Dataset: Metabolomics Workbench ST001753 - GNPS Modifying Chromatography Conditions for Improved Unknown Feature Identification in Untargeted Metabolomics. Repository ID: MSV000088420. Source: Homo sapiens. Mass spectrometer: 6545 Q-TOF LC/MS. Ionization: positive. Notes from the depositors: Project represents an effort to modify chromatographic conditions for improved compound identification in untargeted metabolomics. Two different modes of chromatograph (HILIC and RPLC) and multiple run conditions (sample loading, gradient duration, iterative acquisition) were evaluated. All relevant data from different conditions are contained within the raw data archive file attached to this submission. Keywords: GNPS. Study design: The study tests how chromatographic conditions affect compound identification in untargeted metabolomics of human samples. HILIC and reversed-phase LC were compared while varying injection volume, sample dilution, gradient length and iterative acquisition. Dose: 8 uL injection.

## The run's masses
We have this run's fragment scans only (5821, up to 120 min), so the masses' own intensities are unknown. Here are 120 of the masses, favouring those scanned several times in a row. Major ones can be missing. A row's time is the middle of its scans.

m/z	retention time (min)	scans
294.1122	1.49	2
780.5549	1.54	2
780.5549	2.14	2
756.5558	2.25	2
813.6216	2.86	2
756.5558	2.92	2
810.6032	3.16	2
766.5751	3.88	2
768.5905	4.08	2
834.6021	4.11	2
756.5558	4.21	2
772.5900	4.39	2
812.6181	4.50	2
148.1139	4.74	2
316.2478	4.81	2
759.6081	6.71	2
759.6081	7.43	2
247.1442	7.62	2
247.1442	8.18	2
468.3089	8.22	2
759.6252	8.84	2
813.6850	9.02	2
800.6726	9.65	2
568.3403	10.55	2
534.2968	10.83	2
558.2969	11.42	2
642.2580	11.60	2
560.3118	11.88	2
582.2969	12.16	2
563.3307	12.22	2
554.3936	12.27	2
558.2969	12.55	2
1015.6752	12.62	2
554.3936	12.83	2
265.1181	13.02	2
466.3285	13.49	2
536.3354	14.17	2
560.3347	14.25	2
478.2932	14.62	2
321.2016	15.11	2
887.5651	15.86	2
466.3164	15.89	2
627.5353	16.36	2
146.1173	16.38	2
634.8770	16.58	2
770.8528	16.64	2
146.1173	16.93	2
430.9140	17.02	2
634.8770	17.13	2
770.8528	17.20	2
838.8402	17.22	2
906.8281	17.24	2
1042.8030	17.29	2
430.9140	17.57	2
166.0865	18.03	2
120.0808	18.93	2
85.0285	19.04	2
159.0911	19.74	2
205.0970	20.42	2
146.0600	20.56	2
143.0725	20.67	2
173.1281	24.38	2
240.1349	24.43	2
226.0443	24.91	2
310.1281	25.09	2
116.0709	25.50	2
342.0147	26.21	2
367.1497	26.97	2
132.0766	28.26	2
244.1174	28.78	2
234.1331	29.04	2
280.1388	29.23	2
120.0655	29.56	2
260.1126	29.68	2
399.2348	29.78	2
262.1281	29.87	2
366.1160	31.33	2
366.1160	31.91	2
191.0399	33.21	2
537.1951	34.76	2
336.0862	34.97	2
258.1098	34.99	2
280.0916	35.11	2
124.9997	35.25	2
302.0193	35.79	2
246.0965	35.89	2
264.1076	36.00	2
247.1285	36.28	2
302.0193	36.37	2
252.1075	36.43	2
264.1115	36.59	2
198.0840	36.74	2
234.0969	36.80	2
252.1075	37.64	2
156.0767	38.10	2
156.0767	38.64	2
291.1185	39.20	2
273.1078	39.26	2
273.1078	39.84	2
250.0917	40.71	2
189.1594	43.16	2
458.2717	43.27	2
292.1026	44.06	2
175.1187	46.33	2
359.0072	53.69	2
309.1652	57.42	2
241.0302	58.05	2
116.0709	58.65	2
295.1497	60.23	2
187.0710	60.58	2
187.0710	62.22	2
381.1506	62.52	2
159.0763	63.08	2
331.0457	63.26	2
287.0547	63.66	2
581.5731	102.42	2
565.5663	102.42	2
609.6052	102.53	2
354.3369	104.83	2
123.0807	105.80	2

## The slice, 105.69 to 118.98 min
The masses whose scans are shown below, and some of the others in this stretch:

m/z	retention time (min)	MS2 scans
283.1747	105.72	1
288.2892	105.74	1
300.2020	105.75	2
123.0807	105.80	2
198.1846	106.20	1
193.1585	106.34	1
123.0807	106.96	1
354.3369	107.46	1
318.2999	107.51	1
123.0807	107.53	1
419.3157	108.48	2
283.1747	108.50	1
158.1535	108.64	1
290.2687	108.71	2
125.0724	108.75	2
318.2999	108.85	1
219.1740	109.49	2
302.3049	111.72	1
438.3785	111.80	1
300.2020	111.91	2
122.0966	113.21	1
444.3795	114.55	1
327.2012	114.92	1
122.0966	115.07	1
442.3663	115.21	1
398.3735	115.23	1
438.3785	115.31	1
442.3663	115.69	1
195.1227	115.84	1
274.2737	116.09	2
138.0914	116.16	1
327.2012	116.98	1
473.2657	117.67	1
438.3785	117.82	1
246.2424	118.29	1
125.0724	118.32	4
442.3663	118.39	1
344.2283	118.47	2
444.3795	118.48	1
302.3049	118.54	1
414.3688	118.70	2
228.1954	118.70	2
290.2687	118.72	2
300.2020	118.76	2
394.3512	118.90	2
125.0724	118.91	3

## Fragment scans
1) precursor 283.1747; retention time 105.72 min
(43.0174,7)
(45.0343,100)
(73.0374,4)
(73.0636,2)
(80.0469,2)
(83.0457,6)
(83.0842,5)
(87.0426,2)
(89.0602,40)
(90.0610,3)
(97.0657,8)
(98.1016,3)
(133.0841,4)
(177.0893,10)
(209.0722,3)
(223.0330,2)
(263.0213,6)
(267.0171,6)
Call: Likely Hexaethylene glycol, OCCOCCOCCOCCOCCOCCO (C12H26O7, [M+H]+). This scan alone may not settle the call.
Peak formulas, by exact mass:
  m/z 43.0174 C2H3O+
  m/z 45.0343 C2H5O+
  m/z 89.0602 C4H9O2+ (*CCOCCO)
  m/z 97.0657 C6H9O+
Structure candidates for C12H26O7 [M+H]+, most likely first:
  Hexaethylene glycol, OCCOCCOCCOCCOCCOCCO, p=73%
  none of these, p=27%

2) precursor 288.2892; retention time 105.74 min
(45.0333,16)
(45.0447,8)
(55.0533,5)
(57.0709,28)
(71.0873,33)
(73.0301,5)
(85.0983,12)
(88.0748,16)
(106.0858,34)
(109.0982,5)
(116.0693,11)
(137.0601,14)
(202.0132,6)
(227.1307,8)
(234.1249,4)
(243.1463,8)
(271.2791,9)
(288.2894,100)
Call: The ion is C17H38NO2+.

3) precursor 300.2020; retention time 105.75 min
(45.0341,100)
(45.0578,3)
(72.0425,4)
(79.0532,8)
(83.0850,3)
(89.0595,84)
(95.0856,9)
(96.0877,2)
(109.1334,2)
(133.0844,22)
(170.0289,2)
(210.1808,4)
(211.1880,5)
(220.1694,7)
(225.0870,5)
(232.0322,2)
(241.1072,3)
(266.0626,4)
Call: Likely Hexaethylene glycol, OCCOCCOCCOCCOCCOCCO (C12H26O7, [M+NH4]+).
Peak formulas, by exact mass:
  m/z 45.0341 C2H5O+
  m/z 79.0532 C6H7+
  m/z 89.0595 C4H9O2+ (*CCOCCO)
  m/z 95.0856 C7H11+
Structure candidates for C12H26O7 [M+NH4]+, most likely first:
  Hexaethylene glycol, OCCOCCOCCOCCOCCOCCO, p=89%
  none of these, p=11%

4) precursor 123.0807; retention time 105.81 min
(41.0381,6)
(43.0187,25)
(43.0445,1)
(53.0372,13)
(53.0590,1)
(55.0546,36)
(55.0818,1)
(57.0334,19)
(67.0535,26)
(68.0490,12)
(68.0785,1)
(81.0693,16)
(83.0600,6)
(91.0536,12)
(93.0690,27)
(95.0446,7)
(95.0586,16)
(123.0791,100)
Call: C8H11O+; most likely C8H10O as [M+H]+. No structure assigned.
Peak formulas, by exact mass:
  m/z 41.0381 C3H5+ loss of C5H6O
  m/z 43.0187 C2H3O+ loss of C6H8
  m/z 55.0546 C4H7+ loss of C4H4O
  m/z 57.0334 C3H5O+ loss of C5H6
  m/z 67.0535 C5H7+ loss of C3H4O
  m/z 81.0693 C6H9+ loss of C2H2O
  m/z 91.0536 C7H7+ loss of CH4O
  m/z 93.0690 C7H9+ loss of CH2O
  m/z 123.0791 C8H11O+ precursor
Structure candidates for C8H10O [M+H]+, most likely first:
  5-methylbicyclo[3.2.0]hept-6-en-2-one, CC12C=CC1C(=O)CC2, p=23%
  7-methylbicyclo[3.2.0]hept-4-en-6-one, CC1C(=O)C2=CCCC21, p=11%
  1,2,3,5-tetrahydropentalen-2-ol, OC1CC2=CCC=C2C1, p=10%
  spiro[bicyclo[2.2.1]hept-2-ene-7,2'-oxirane], C1=CC2CCC1C21CO1, p=7%
  none of these, p=49%

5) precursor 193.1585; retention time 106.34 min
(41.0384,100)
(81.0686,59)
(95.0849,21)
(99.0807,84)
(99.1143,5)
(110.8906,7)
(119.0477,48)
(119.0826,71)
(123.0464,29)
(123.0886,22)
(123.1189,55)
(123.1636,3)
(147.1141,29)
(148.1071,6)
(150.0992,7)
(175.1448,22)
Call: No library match. Formula: undetermined. Low-mass fragments fit 99.0807 C6H11O+, 95.0849 C7H11+, 41.0384 C3H5+.

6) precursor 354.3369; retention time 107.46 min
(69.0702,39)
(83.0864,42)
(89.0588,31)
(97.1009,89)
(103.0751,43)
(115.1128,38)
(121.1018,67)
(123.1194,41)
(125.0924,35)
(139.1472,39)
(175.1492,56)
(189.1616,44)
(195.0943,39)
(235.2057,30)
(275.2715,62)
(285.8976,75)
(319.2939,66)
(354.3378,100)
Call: Ion formula probably C22H44NO2+.

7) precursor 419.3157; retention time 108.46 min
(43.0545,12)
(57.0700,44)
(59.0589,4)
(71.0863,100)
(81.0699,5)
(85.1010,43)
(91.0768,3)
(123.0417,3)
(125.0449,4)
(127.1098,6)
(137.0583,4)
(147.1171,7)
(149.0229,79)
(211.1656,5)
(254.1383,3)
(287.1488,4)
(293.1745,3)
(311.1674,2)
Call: Bis(3,5,5-trimethylhexyl) phthalate, C26H42O4, [M+H]+, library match (level 2). SMILES CC(CCOC(=O)c1ccccc1C(=O)OCCC(C)CC(C)(C)C)CC(C)(C)C Could also be Maxacalcitol (C=C1C(=CC=C2CCCC3(C)C2CCC3C(C)OCCC(C)(C)O)CC(O)CC1O).
Peak formulas, by exact mass:
  m/z 43.0545 C3H7+
  m/z 57.0700 C4H9+
  m/z 71.0863 C5H11+
  m/z 85.1010 C6H13+
  m/z 149.0229 C8H5O3+

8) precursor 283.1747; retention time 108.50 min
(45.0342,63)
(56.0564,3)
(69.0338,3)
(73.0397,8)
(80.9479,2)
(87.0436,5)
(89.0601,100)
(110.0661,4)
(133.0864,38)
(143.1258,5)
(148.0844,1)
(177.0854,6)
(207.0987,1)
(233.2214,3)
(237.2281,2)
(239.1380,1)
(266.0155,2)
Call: Hexaethylene glycol, OCCOCCOCCOCCOCCOCCO or a close isomer (C12H26O7, [M+H]+). Class: Organooxygen compounds.
Peak formulas, by exact mass:
  m/z 45.0342 C2H5O+
  m/z 87.0436 C4H7O2+
  m/z 89.0601 C4H9O2+
  m/z 133.0864 C6H13O3+
Structure candidates for C12H26O7 [M+H]+, most likely first:
  Hexaethylene glycol, OCCOCCOCCOCCOCCOCCO, p=47%
  none of these, p=53%

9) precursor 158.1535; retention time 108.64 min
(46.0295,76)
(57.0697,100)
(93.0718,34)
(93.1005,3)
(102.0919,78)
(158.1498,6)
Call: C9H20NO+; most likely C9H19NO as [M+H]+. No structure assigned.
Peak formulas, by exact mass:
  m/z 46.0295 CH4NO+
  m/z 57.0697 C4H9+
  m/z 102.0919 C5H12NO+ loss of C4H8

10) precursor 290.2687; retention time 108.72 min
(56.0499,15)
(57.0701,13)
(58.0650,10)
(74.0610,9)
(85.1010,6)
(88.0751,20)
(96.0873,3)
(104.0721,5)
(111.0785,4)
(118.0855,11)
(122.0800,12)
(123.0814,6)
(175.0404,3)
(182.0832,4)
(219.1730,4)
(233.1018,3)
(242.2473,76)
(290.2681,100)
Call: The ion is C16H36NO3+. Class: Organonitrogen compounds.
Peak formulas, by exact mass:
  m/z 56.0499 C3H6N+
  m/z 57.0701 C4H9+
  m/z 58.0650 C3H8N+
  m/z 74.0610 C3H8NO+
  m/z 85.1010 C6H13+
  m/z 88.0751 C4H10NO+
  m/z 118.0855 C5H12NO2+
  m/z 122.0800 C4H12NO3+
  m/z 242.2473 C15H32NO+ loss of CH4O2
  m/z 290.2681 C16H36NO3+ precursor
Structure candidates for C16H35NO3 [M+H]+, most likely first:
  N,N-bis(2-hydroxyethyl)dodecan-1-amine oxide, CCCCCCCCCCCC[N+]([O-])(CCO)CCO, p=52%
  none of these, p=48%

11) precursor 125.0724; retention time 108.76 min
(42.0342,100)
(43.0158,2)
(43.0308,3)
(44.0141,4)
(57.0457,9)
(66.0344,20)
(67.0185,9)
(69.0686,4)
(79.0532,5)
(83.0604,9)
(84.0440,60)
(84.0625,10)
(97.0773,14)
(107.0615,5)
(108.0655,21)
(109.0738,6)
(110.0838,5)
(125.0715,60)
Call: The ion is C6H9N2O+.
Peak formulas, by exact mass:
  m/z 42.0342 C2H4N+ loss of C4H5NO
  m/z 57.0457 C2H5N2+ loss of C4H4O
  m/z 66.0344 C4H4N+ loss of C2H5NO
  m/z 67.0185 C4H3O+ loss of C2H6N2
  m/z 83.0604 C4H7N2+ loss of C2H2O
  m/z 84.0440 C4H6NO+ loss of C2H3N
  m/z 125.0715 C6H9N2O+ precursor

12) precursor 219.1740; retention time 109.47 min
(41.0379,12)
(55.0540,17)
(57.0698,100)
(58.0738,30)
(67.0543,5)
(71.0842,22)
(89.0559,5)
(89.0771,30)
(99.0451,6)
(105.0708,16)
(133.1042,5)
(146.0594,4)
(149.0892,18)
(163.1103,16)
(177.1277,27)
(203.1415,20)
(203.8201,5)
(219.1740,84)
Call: The ion is C15H23O+.
Peak formulas, by exact mass:
  m/z 41.0379 C3H5+
  m/z 55.0540 C4H7+
  m/z 57.0698 C4H9+
  m/z 67.0543 C5H7+
  m/z 105.0708 C8H9+
  m/z 177.1277 C12H17O+ loss of C3H6
  m/z 203.1415 C14H19O+ loss of CH4
  m/z 219.1740 C15H23O+ precursor

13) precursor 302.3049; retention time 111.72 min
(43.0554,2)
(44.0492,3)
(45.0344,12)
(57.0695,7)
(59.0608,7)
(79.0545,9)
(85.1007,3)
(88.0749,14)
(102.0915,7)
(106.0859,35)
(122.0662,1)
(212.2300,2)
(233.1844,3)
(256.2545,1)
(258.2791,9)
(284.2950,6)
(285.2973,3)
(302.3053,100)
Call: The ion is C18H40NO2+. Class: Organonitrogen compounds.
Peak formulas, by exact mass:
  m/z 44.0492 C2H6N+
  m/z 45.0344 C2H5O+
  m/z 57.0695 C4H9+
  m/z 79.0545 C6H7+
  m/z 85.1007 C6H13+
  m/z 88.0749 C4H10NO+
  m/z 102.0915 C5H12NO+
  m/z 106.0859 C4H12NO2+
  m/z 258.2791 C16H36NO+ loss of C2H4O
  m/z 284.2950 C18H38NO+ loss of H2O
  m/z 302.3053 C18H40NO2+ precursor
Structure candidates, most likely first:
  2,2'-(Tetradecylimino)diethanol, CCCCCCCCCCCCCCN(CCO)CCO as [M+H]+, p=26%
  stearic acid, CCCCCCCCCCCCCCCCCC(=O)O as [M+NH4]+, p=9%
  none of these, p=65%

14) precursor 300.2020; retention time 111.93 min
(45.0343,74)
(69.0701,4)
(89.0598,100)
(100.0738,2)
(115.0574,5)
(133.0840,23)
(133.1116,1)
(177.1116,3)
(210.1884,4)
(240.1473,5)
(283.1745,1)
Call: C12H26O7, seen as [M+NH4]+; assigned to Hexaethylene glycol, OCCOCCOCCOCCOCCOCCO.
Peak formulas, by exact mass:
  m/z 45.0343 C2H5O+
  m/z 89.0598 C4H9O2+ (*CCOCCO)
Structure candidates for C12H26O7 [M+NH4]+, most likely first:
  Hexaethylene glycol, OCCOCCOCCOCCOCCOCCO, p=91%
  none of these, p=9%

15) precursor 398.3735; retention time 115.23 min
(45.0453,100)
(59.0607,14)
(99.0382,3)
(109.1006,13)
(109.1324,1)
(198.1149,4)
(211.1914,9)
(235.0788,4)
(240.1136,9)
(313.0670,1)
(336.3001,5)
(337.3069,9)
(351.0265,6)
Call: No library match. Candidate ion formulas, none certain: C23H48N3O2+, score 0.11. Low-mass fragments fit 109.1006 C8H13+, 59.0607 C2H7N2+.

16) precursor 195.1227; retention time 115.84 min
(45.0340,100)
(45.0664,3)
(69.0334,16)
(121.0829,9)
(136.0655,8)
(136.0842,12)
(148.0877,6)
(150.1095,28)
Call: Ion formula probably C8H19O5+.
Peak formulas, by exact mass:
  m/z 45.0340 C2H5O+
  m/z 69.0334 C4H5O+

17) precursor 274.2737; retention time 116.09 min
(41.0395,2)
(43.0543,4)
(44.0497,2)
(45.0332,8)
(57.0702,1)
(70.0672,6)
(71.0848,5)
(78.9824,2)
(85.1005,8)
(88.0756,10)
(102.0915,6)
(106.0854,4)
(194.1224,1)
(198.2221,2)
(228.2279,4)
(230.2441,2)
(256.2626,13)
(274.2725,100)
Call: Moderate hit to Lauryldiethanolamine, CCCCCCCCCCCCN(CCO)CCO; C16H35NO2 as [M+H]+. The formula is firmer than the structure. Branching and double-bond position are not determined by this spectrum.
Peak formulas, by exact mass:
  m/z 57.0702 C4H9+
  m/z 71.0848 C5H11+
  m/z 85.1005 C6H13+
  m/z 88.0756 C4H10NO+
  m/z 102.0915 C5H12NO+
  m/z 106.0854 C4H12NO2+
  m/z 256.2626 C16H34NO+ loss of H2O
  m/z 274.2725 C16H36NO2+ precursor

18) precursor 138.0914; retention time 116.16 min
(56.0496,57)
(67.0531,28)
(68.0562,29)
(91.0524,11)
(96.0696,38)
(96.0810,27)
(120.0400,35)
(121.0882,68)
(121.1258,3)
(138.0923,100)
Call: C8H12NO+; most likely C8H11NO as [M+H]+. No structure assigned.
Peak formulas, by exact mass:
  m/z 56.0496 C3H6N+ loss of C5H6O
  m/z 67.0531 C5H7+ loss of C3H5NO
  m/z 96.0810 C6H10N+ loss of C2H2O
  m/z 121.0882 C8H11N+•
  m/z 138.0923 C8H12NO+ precursor
Structure candidates for C8H11NO [M+H]+, most likely first:
  1,3-bis(ethenyl)pyrrolidin-2-one, C=CC1CCN(C=C)C1=O, p=7%
  4-(prop-2-ynylamino)pent-3-en-2-one, C#CCNC(C)=CC(C)=O, p=6%
  C=CN1CC=CCCC1=O (in silico), p=5%
  none of these, p=82%

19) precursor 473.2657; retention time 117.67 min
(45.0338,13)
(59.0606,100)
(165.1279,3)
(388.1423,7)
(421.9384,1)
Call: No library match. Candidate ion formulas, none certain: C26H37N2O6+, score 0.13. Low-mass fragments fit 59.0606 C2H7N2+, 45.0338 C2H5O+.

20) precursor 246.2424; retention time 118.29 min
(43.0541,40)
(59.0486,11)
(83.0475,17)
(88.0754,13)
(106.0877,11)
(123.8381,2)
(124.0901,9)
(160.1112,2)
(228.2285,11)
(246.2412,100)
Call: The ion is C14H32NO2+. This scan alone may not settle the call.
Peak formulas, by exact mass:
  m/z 43.0541 C3H7+
  m/z 59.0486 C3H7O+
  m/z 246.2412 C14H32NO2+ precursor

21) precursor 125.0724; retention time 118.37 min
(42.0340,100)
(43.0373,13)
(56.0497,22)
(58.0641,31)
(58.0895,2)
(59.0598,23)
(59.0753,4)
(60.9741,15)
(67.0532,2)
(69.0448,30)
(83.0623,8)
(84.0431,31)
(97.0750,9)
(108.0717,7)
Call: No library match. Formula: undetermined. Low-mass fragments fit 69.0448 C3H5N2+, 56.0497 C3H6N+, 42.0340 C2H4N+.

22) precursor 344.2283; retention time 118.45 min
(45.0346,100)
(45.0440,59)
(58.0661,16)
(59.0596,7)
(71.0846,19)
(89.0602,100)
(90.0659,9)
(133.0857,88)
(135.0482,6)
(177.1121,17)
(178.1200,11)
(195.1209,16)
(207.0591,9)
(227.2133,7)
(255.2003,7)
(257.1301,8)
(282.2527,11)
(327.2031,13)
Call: Likely heptaethylene glycol, OCCOCCOCCOCCOCCOCCOCCO (C14H30O8, [M+NH4]+). This scan alone may not settle the call.
Peak formulas, by exact mass:
  m/z 71.0846 C5H11+
  m/z 89.0602 C4H9O2+ (*CCOCCO)
  m/z 133.0857 C6H13O3+ (*CCOCCOCCO)
  m/z 177.1121 C8H17O4+ (*CCOCCOCCOCCO)
  m/z 327.2031 C14H31O8+ loss of NH3
Structure candidates for C14H30O8 [M+NH4]+, most likely first:
  heptaethylene glycol, OCCOCCOCCOCCOCCOCCOCCO, p=84%
  none of these, p=16%

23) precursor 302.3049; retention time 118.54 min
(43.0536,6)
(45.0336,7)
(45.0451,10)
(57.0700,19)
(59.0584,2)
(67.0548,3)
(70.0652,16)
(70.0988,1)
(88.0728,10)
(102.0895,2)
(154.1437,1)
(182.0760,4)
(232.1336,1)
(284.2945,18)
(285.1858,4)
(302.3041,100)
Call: The ion is C18H40NO2+.
Peak formulas, by exact mass:
  m/z 43.0536 C3H7+
  m/z 45.0336 C2H5O+
  m/z 57.0700 C4H9+
  m/z 67.0548 C5H7+
  m/z 70.0652 C4H8N+
  m/z 284.2945 C18H38NO+ loss of H2O
  m/z 302.3041 C18H40NO2+ precursor
Structure candidates, most likely first:
  2,2'-(Tetradecylimino)diethanol, CCCCCCCCCCCCCCN(CCO)CCO as [M+H]+, p=8%
  stearic acid, CCCCCCCCCCCCCCCCCC(=O)O as [M+NH4]+, p=8%
  none of these, p=84%

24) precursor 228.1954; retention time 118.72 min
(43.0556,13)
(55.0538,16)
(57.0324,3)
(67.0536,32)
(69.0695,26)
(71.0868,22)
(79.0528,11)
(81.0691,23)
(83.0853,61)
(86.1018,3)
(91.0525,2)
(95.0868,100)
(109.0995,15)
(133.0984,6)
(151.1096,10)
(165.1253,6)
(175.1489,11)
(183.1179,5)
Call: The ion is C13H26NO2+. This scan alone may not settle the call.
Peak formulas, by exact mass:
  m/z 55.0538 C4H7+
  m/z 67.0536 C5H7+
  m/z 69.0695 C5H9+
  m/z 81.0691 C6H9+
  m/z 83.0853 C6H11+
  m/z 175.1489 C13H19+ loss of 2 H2O + NH3

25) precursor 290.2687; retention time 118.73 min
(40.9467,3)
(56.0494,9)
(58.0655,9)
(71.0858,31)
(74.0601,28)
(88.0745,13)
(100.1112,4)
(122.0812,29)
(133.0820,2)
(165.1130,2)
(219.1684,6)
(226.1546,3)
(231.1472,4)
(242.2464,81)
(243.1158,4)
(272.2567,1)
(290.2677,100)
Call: [M+H]+ of C16H35NO3; a weak lead is N,N-bis(2-hydroxyethyl)dodecan-1-amine oxide, CCCCCCCCCCCC[N+]([O-])(CCO)CCO or something close to it.
Peak formulas, by exact mass:
  m/z 56.0494 C3H6N+
  m/z 58.0655 C3H8N+
  m/z 71.0858 C5H11+
  m/z 74.0601 C3H8NO+
  m/z 100.1112 C6H14N+
  m/z 122.0812 C4H12NO3+
  m/z 242.2464 C15H32NO+ loss of CH4O2
  m/z 290.2677 C16H36NO3+ precursor
Structure candidates for C16H35NO3 [M+H]+, most likely first:
  N,N-bis(2-hydroxyethyl)dodecan-1-amine oxide, CCCCCCCCCCCC[N+]([O-])(CCO)CCO, p=30%
  none of these, p=70%

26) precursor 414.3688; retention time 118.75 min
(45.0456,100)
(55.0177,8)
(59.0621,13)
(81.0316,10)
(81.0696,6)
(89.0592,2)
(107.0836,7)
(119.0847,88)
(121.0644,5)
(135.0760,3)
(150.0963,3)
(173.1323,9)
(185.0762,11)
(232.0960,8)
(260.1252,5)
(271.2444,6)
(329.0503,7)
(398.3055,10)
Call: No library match. Candidate ion formulas, none certain: C23H48N3O3+, score 0.38. Low-mass fragments fit 173.1323 C13H17+, 119.0847 C9H11+, 81.0696 C6H9+, 55.0177 C3H3O+.

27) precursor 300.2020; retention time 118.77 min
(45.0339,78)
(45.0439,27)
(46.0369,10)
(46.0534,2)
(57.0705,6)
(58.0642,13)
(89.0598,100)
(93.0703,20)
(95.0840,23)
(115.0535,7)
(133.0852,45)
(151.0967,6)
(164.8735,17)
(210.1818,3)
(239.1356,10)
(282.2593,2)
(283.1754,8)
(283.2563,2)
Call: Likely Hexaethylene glycol, OCCOCCOCCOCCOCCOCCO (C12H26O7, [M+NH4]+). Class: Organooxygen compounds.
Peak formulas, by exact mass:
  m/z 45.0339 C2H5O+
  m/z 57.0705 C4H9+
  m/z 89.0598 C4H9O2+ (*CCOCCO)
  m/z 93.0703 C7H9+
  m/z 115.0535 C9H7+
  m/z 133.0852 C6H13O3+ (*CCOCCOCCO)
  m/z 151.0967 C6H15O4+ (*OCCOCCOCCO)
  m/z 283.1754 C12H27O7+ loss of NH3
Structure candidates for C12H26O7 [M+NH4]+, most likely first:
  Hexaethylene glycol, OCCOCCOCCOCCOCCOCCO, p=87%
  none of these, p=13%

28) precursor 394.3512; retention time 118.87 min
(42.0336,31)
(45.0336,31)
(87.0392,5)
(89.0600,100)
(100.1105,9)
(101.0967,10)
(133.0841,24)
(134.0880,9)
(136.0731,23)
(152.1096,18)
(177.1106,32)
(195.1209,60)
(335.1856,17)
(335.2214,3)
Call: The ion is C21H48NO5+. This scan alone may not settle the call.
Peak formulas, by exact mass:
  m/z 45.0336 C2H5O+
  m/z 101.0967 C6H13O+

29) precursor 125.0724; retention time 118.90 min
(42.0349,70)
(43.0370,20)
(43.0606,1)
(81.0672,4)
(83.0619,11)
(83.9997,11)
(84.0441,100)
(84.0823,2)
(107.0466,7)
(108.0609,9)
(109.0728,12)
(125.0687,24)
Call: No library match. Formula: undetermined. Neutral losses: C2H2O to 83.0619. Low-mass fragments fit 84.0441 C4H6NO+. Often a marker: 84.0441 (glutamate or glutamine fragment); isomers are possible.

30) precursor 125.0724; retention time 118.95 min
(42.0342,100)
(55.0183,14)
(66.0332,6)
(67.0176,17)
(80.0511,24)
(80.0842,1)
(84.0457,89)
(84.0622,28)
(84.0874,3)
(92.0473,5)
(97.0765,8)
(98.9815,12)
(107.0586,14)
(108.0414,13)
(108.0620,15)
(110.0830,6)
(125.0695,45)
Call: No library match. Formula: undetermined. Neutral losses: CH3NO to 80.0511. Low-mass fragments fit 97.0765 C5H9N2+, 55.0183 C3H3O+, 42.0342 C2H4N+.

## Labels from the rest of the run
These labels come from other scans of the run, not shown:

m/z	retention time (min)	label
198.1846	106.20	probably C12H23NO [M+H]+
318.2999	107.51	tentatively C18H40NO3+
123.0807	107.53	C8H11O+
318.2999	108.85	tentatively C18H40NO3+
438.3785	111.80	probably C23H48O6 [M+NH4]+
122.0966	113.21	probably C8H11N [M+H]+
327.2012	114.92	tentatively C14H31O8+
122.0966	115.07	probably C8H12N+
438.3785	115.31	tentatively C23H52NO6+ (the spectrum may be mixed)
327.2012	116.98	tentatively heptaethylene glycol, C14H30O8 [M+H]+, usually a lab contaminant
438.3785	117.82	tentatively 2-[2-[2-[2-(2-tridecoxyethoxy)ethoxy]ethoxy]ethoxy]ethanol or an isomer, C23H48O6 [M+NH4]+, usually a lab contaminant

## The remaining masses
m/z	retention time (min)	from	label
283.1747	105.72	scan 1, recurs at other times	likely Hexaethylene glycol, C12H26O7 [M+H]+, usually a lab contaminant (perhaps background, or a peak's tail)
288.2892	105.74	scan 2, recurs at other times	probably C17H38NO2+ (perhaps background, or a peak's tail)
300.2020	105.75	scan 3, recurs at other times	likely Hexaethylene glycol, C12H26O7 [M+NH4]+, usually a lab contaminant (perhaps background, or a peak's tail)
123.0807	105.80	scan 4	probably C8H10O [M+H]+
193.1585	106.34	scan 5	unknown
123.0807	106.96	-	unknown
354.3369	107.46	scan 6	tentatively C22H44NO2+
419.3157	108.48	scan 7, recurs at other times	putatively Bis(3,5,5-trimethylhexyl) phthalate or an isomer, C26H42O4 [M+H]+, usually a lab contaminant (perhaps background, or a peak's tail)
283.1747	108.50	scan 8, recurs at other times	Hexaethylene glycol or an isomer, C12H26O7 [M+H]+, usually a lab contaminant (perhaps background, or a peak's tail)
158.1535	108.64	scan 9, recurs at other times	probably C9H19NO [M+H]+ (perhaps background, or a peak's tail)
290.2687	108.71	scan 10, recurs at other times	C16H36NO3+ (perhaps background, or a peak's tail)
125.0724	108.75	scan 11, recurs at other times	C6H9N2O+ (perhaps background, or a peak's tail)
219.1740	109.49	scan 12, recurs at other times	C15H23O+ (perhaps background, or a peak's tail)
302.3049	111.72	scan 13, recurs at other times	C18H40NO2+ (perhaps background, or a peak's tail)
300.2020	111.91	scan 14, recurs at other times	Hexaethylene glycol, C12H26O7 [M+NH4]+, usually a lab contaminant (perhaps background, or a peak's tail)
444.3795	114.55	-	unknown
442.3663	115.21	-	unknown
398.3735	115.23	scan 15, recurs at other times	unknown (perhaps background, or a peak's tail)
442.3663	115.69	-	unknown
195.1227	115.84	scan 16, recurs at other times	tentatively C8H19O5+ (perhaps background, or a peak's tail)
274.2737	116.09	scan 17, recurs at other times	tentatively Lauryldiethanolamine or an isomer, C16H35NO2 [M+H]+, usually a lab contaminant (perhaps background, or a peak's tail)
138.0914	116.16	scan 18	probably C8H11NO [M+H]+
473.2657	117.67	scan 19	unknown
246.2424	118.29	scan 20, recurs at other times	probably C14H32NO2+ (perhaps background, or a peak's tail)
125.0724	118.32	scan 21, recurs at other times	unknown (perhaps background, or a peak's tail)
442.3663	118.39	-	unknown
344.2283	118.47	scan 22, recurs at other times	likely heptaethylene glycol, C14H30O8 [M+NH4]+, usually a lab contaminant (perhaps background, or a peak's tail)
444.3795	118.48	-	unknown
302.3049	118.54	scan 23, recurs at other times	C18H40NO2+ (perhaps background, or a peak's tail)
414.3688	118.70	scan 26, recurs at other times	unknown (perhaps background, or a peak's tail)
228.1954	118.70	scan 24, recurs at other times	probably C13H26NO2+ (perhaps background, or a peak's tail)
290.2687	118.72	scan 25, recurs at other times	tentatively N,N-bis(2-hydroxyethyl)dodecan-1-amine oxide or an isomer, C16H35NO3 [M+H]+, usually a lab contaminant (perhaps background, or a peak's tail)
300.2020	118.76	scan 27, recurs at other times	likely Hexaethylene glycol, C12H26O7 [M+NH4]+, usually a lab contaminant (perhaps background, or a peak's tail)
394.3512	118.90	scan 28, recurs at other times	probably C21H48NO5+ (perhaps background, or a peak's tail)
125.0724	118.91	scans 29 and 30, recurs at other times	unknown (perhaps background, or a peak's tail)